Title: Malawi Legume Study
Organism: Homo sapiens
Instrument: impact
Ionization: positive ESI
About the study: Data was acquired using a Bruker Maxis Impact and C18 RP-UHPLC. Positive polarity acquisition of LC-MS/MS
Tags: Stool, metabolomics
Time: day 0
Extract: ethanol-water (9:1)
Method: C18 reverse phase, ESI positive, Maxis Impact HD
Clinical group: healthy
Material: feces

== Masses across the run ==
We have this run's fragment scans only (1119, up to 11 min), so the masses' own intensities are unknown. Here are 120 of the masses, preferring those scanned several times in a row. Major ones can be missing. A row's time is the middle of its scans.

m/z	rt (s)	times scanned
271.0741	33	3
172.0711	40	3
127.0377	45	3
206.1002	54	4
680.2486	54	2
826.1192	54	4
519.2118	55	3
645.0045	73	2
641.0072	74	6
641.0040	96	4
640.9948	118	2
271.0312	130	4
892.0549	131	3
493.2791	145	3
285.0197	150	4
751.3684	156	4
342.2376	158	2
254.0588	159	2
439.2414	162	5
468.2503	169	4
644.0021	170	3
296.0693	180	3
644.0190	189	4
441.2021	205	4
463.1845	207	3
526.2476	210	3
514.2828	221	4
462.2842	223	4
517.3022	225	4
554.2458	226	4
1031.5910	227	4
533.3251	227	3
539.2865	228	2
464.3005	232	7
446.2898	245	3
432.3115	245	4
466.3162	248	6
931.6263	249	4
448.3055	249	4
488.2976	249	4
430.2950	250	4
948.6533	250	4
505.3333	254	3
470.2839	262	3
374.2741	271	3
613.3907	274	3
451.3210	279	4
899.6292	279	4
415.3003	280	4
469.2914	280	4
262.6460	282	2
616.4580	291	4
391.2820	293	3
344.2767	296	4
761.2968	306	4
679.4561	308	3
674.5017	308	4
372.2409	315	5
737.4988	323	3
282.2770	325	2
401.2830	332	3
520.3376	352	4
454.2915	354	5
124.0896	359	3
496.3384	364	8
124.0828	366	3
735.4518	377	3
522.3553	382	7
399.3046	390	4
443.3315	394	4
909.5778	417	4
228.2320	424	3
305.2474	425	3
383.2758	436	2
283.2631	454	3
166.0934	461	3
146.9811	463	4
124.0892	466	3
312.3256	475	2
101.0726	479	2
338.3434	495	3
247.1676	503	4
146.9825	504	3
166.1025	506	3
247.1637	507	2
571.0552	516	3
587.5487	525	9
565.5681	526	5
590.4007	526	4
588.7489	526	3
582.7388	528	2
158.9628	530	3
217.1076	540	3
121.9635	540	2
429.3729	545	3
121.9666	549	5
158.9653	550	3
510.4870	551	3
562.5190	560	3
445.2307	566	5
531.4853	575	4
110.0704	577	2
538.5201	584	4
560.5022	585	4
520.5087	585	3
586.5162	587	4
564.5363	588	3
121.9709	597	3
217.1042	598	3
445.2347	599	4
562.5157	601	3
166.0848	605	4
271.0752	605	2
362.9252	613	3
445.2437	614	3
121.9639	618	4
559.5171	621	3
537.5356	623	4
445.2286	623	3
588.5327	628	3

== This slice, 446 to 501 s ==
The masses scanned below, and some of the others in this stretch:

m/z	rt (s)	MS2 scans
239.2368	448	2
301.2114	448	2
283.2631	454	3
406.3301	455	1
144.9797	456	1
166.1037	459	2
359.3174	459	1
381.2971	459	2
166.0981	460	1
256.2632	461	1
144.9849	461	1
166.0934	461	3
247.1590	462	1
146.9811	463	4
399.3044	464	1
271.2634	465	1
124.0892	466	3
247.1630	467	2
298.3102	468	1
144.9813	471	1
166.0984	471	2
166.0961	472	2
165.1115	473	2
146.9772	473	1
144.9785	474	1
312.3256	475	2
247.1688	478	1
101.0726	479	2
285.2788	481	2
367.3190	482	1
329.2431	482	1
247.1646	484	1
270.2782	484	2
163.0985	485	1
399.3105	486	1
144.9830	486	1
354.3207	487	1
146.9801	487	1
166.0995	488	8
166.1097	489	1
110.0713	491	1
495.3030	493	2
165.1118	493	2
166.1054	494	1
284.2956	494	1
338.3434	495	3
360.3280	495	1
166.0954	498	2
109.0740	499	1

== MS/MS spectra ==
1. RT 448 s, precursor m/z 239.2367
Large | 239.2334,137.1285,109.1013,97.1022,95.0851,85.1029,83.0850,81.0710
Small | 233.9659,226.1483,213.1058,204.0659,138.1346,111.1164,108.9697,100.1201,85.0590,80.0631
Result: Composition C16H31O+; not identified further. Confidence 1.00.
Assigned peaks: 81.0710 C6H9+ loss of C10H22O; 83.0850 C6H11+ loss of C10H20O; 95.0851 C7H11+ loss of C9H20O; 97.1022 C7H13+ loss of C9H18O; 109.1013 C8H13+ loss of C8H18O; 111.1164 C8H15+ loss of C8H16O

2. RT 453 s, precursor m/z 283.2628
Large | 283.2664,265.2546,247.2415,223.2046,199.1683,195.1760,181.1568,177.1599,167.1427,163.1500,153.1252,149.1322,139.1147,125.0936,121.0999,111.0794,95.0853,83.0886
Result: Composition C18H35O2+; not identified further. Confidence 1.00.
Assigned peaks: 95.0853 C7H11+ loss of C11H24O2; 111.0794 C7H11O+ loss of C11H24O; 149.1322 C11H17+; 167.1427 C11H19O+ loss of C7H16O; 195.1760 C13H23O+ loss of C5H12O; 199.1683 C12H23O2+ loss of C6H12; 223.2046 C15H27O+ loss of C3H8O; 247.2415 C18H31+ loss of 2 H2O; 265.2546 C18H33O+ loss of H2O; 283.2664 C18H35O2+ precursor

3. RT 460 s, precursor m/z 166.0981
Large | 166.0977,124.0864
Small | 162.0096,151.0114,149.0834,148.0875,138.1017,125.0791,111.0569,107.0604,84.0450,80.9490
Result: Ion C8H12N3O+, likely [M+H]+ of C8H11N3O; structure open. Confidence 0.83.
Ranked candidates for C8H11N3O [M+H]+: N-(2,4-diaminophenyl)acetamide, CC(=O)Nc1ccc(N)cc1N, p=0.06; CC(=O)Nc1ccc(C)c(N)n1 (in silico), p=0.05; CC(=O)Nc1nc(N)ccc1C (in silico), p=0.04; CC(=O)Nc1cc(C)cc(N)n1 (in silico), p=0.04; not listed, p=0.81
Assigned peaks: 84.0450 C4H6NO+ loss of C4H6N2; 124.0864 C6H10N3+ loss of C2H2O; 166.0977 C8H12N3O+ precursor

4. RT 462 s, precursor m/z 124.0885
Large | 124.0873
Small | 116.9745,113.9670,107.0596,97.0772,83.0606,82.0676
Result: Composition C6H10N3+; not identified further. Confidence 0.92.
Assigned peaks: 83.0606 C4H7N2+ loss of C2H3N; 97.0772 C5H9N2+ loss of HCN; 107.0596 C6H7N2+ loss of NH3; 124.0873 C6H10N3+ precursor

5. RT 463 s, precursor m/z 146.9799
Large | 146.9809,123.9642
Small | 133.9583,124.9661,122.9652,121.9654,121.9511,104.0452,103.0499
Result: Reads as inorganic or metal-containing ion. Confidence 0.80.

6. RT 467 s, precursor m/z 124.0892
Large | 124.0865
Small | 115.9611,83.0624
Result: Ion formula probably C6H10N3+.

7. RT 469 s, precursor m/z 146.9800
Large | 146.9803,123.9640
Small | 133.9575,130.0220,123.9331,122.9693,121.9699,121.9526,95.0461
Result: Reads as inorganic or metal-containing ion. Confidence 0.80.

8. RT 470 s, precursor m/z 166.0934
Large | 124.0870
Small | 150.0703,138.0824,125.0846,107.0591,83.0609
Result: Ion formula probably C10H13O2+. What was isolated is the M+1 isotope of that ion.

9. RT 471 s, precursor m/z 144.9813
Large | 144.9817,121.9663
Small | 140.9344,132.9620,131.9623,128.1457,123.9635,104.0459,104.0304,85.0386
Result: Reads as inorganic or metal-containing ion. Confidence 0.80.

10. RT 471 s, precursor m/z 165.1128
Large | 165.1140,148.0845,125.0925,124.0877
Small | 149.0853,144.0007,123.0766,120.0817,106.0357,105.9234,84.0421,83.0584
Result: Ion formula probably C8H13N4+. This scan alone may not settle the call. Confidence 0.75.
Assigned peaks: 124.0877 C6H10N3+ loss of C2H3N; 165.1140 C8H13N4+ precursor

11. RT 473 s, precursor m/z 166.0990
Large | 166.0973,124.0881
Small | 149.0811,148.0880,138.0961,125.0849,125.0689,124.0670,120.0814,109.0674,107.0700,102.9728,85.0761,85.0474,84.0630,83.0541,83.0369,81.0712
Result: Mass differences fit H2O to 148.0880, C2H2O to 124.0881. Small ions: 81.0712 C6H9+.

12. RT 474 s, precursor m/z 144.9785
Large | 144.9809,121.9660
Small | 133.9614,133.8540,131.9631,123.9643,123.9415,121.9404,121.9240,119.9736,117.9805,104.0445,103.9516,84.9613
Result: Reads as inorganic or metal-containing ion. Confidence 0.80.

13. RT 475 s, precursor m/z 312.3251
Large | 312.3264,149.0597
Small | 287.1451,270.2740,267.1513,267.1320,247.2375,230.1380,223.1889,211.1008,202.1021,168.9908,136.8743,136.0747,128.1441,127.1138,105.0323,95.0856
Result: Ion formula probably C20H42NO+. This scan alone may not settle the call.

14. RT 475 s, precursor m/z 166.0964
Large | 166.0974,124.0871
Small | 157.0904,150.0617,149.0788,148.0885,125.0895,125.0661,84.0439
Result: Ion formula probably C8H12N3O+. This scan alone may not settle the call. Confidence 0.73.
Assigned peaks: 84.0439 C4H6NO+ loss of C4H6N2; 124.0871 C6H10N3+ loss of C2H2O; 166.0974 C8H12N3O+ precursor

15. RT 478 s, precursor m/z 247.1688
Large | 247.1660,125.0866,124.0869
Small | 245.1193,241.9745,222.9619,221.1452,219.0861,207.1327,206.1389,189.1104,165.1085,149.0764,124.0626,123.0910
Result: Ion formula probably C16H23O2+. This scan alone may not settle the call.

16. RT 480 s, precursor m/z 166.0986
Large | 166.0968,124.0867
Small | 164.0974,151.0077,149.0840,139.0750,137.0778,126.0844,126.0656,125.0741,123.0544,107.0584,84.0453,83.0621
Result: Small ions: 84.0453 C4H6NO+. Formula candidates: C8H12N3O+, score 0.09.

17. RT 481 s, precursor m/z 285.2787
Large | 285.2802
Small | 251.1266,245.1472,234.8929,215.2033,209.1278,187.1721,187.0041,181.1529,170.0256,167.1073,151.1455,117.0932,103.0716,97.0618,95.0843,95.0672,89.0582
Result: Ion formula probably C18H37O2+.

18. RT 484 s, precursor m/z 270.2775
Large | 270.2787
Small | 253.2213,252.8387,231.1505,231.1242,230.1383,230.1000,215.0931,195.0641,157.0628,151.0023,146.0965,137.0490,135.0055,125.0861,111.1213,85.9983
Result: Ion formula probably C17H36NO+. This scan alone may not settle the call.

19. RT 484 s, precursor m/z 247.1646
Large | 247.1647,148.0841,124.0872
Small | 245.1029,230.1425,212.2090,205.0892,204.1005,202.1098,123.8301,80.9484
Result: Ion formula probably C12H19N6+. This scan alone may not settle the call. Confidence 0.73.
Assigned peaks: 124.0872 C6H10N3+ loss of C6H9N3; 202.1098 C10H12N5+ loss of C2H7N; 247.1647 C12H19N6+ precursor

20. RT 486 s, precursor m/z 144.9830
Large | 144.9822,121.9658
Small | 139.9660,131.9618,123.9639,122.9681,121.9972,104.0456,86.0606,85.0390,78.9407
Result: Reads as inorganic or metal-containing ion. Confidence 0.80.

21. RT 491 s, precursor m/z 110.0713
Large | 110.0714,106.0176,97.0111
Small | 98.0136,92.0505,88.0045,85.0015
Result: Ion C5H8N3+, likely [M+H]+ of C5H7N3; structure open.

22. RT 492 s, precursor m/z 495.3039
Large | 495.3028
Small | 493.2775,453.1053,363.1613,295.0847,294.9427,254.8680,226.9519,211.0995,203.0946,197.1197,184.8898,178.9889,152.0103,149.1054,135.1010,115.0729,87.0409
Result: Ion formula probably C29H45NaO3P+. Another ion of the same compound would help confirm this.

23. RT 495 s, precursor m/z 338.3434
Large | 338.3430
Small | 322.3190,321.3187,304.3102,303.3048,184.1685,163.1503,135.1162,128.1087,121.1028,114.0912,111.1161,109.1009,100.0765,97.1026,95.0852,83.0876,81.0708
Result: Composition C22H44NO+; not identified further. Confidence 1.00.
Assigned peaks: 81.0708 C6H9+; 95.0852 C7H11+; 100.0765 C5H10NO+; 109.1009 C8H13+; 111.1161 C8H15+; 114.0912 C6H12NO+; 135.1162 C10H15+; 184.1685 C11H22NO+ loss of C11H22; 303.3048 C22H39+ loss of H2O + NH3; 338.3430 C22H44NO+ precursor

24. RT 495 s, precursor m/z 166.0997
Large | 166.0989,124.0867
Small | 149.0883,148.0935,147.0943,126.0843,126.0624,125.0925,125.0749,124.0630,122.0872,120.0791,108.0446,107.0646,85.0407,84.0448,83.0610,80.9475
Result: Small ions: 84.0448 C4H6NO+, 83.0610 C4H7N2+.

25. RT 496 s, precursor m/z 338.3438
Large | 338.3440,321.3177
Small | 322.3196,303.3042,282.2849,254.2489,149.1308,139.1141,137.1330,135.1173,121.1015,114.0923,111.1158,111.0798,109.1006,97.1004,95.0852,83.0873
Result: A weak lead: FA 22:1 amide, C22H43NO, [M+H]+. Confidence 0.52.
Assigned peaks: 95.0852 C7H11+; 97.1004 C7H13+; 109.1006 C8H13+; 111.0798 C7H11O+; 111.1158 C8H15+; 114.0923 C6H12NO+; 121.1015 C9H13+; 135.1173 C10H15+; 137.1330 C10H17+; 254.2489 C16H32NO+ loss of C6H12; 303.3042 C22H39+ loss of H2O + NH3; 321.3177 C22H41O+ loss of NH3; 338.3440 C22H44NO+ precursor

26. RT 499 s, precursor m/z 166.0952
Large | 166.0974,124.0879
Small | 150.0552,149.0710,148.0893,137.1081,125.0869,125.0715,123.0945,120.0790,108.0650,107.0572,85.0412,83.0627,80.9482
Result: Formula candidates: C6H13N3NaO+, score 0.15.

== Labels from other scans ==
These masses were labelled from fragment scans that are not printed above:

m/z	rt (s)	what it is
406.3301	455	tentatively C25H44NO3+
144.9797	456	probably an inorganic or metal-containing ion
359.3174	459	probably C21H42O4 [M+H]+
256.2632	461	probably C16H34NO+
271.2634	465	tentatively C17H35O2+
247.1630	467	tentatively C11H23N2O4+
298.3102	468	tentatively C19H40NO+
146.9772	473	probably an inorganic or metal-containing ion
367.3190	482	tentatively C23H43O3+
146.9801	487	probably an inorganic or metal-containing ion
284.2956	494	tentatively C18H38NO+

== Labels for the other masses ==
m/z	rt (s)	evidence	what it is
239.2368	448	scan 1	C16H31O+
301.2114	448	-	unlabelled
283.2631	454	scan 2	C18H35O2+
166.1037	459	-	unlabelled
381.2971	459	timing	probably [M+Na]+ of the molecule that gives 359.3174 (C21H42O4)
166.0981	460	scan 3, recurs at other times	probably C8H11N3O [M+H]+ (perhaps background, or a peak's tail)
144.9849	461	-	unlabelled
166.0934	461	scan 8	perhaps an isotope peak of C10H13O2+
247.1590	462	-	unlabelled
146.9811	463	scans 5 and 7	probably an inorganic or metal-containing ion
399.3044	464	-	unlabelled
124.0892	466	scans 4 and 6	C6H10N3+
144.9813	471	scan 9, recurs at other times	probably an inorganic or metal-containing ion (perhaps background, or a peak's tail)
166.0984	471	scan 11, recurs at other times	unlabelled (perhaps background, or a peak's tail)
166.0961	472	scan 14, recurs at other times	tentatively C8H12N3O+ (perhaps background, or a peak's tail)
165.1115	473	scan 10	tentatively C8H13N4+
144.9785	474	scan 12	probably an inorganic or metal-containing ion
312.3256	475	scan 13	tentatively C20H42NO+
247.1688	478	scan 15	tentatively C16H23O2+
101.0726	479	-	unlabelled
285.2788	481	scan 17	tentatively C18H37O2+
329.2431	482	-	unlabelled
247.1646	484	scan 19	tentatively C12H19N6+
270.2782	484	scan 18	tentatively C17H36NO+
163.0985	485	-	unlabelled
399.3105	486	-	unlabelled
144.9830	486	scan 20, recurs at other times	probably an inorganic or metal-containing ion (perhaps background, or a peak's tail)
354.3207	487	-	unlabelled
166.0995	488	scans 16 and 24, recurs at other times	unlabelled (perhaps background, or a peak's tail)
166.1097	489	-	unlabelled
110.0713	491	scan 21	probably C5H7N3 [M+H]+
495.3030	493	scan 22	tentatively C29H45NaO3P+
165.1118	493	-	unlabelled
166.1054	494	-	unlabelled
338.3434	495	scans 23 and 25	tentatively FA 22:1 amide, C22H43NO [M+H]+, usually a lab contaminant
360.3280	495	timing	probably [M+Na]+ of the molecule that gives 338.3434 (tentatively FA 22:1 amide), usually a lab contaminant
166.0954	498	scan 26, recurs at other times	unlabelled (perhaps background, or a peak's tail)
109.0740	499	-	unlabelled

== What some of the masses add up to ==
- At 459 s, 2 masses probably come from one molecule, C21H42O4: 359.3174 [M+H]+ and 381.2971 [M+Na]+.
- At 495 s, 2 masses probably come from one molecule, tentatively FA 22:1 amide (C22H43NO), usually a lab contaminant: 338.3434 [M+H]+ and 360.3280 [M+Na]+.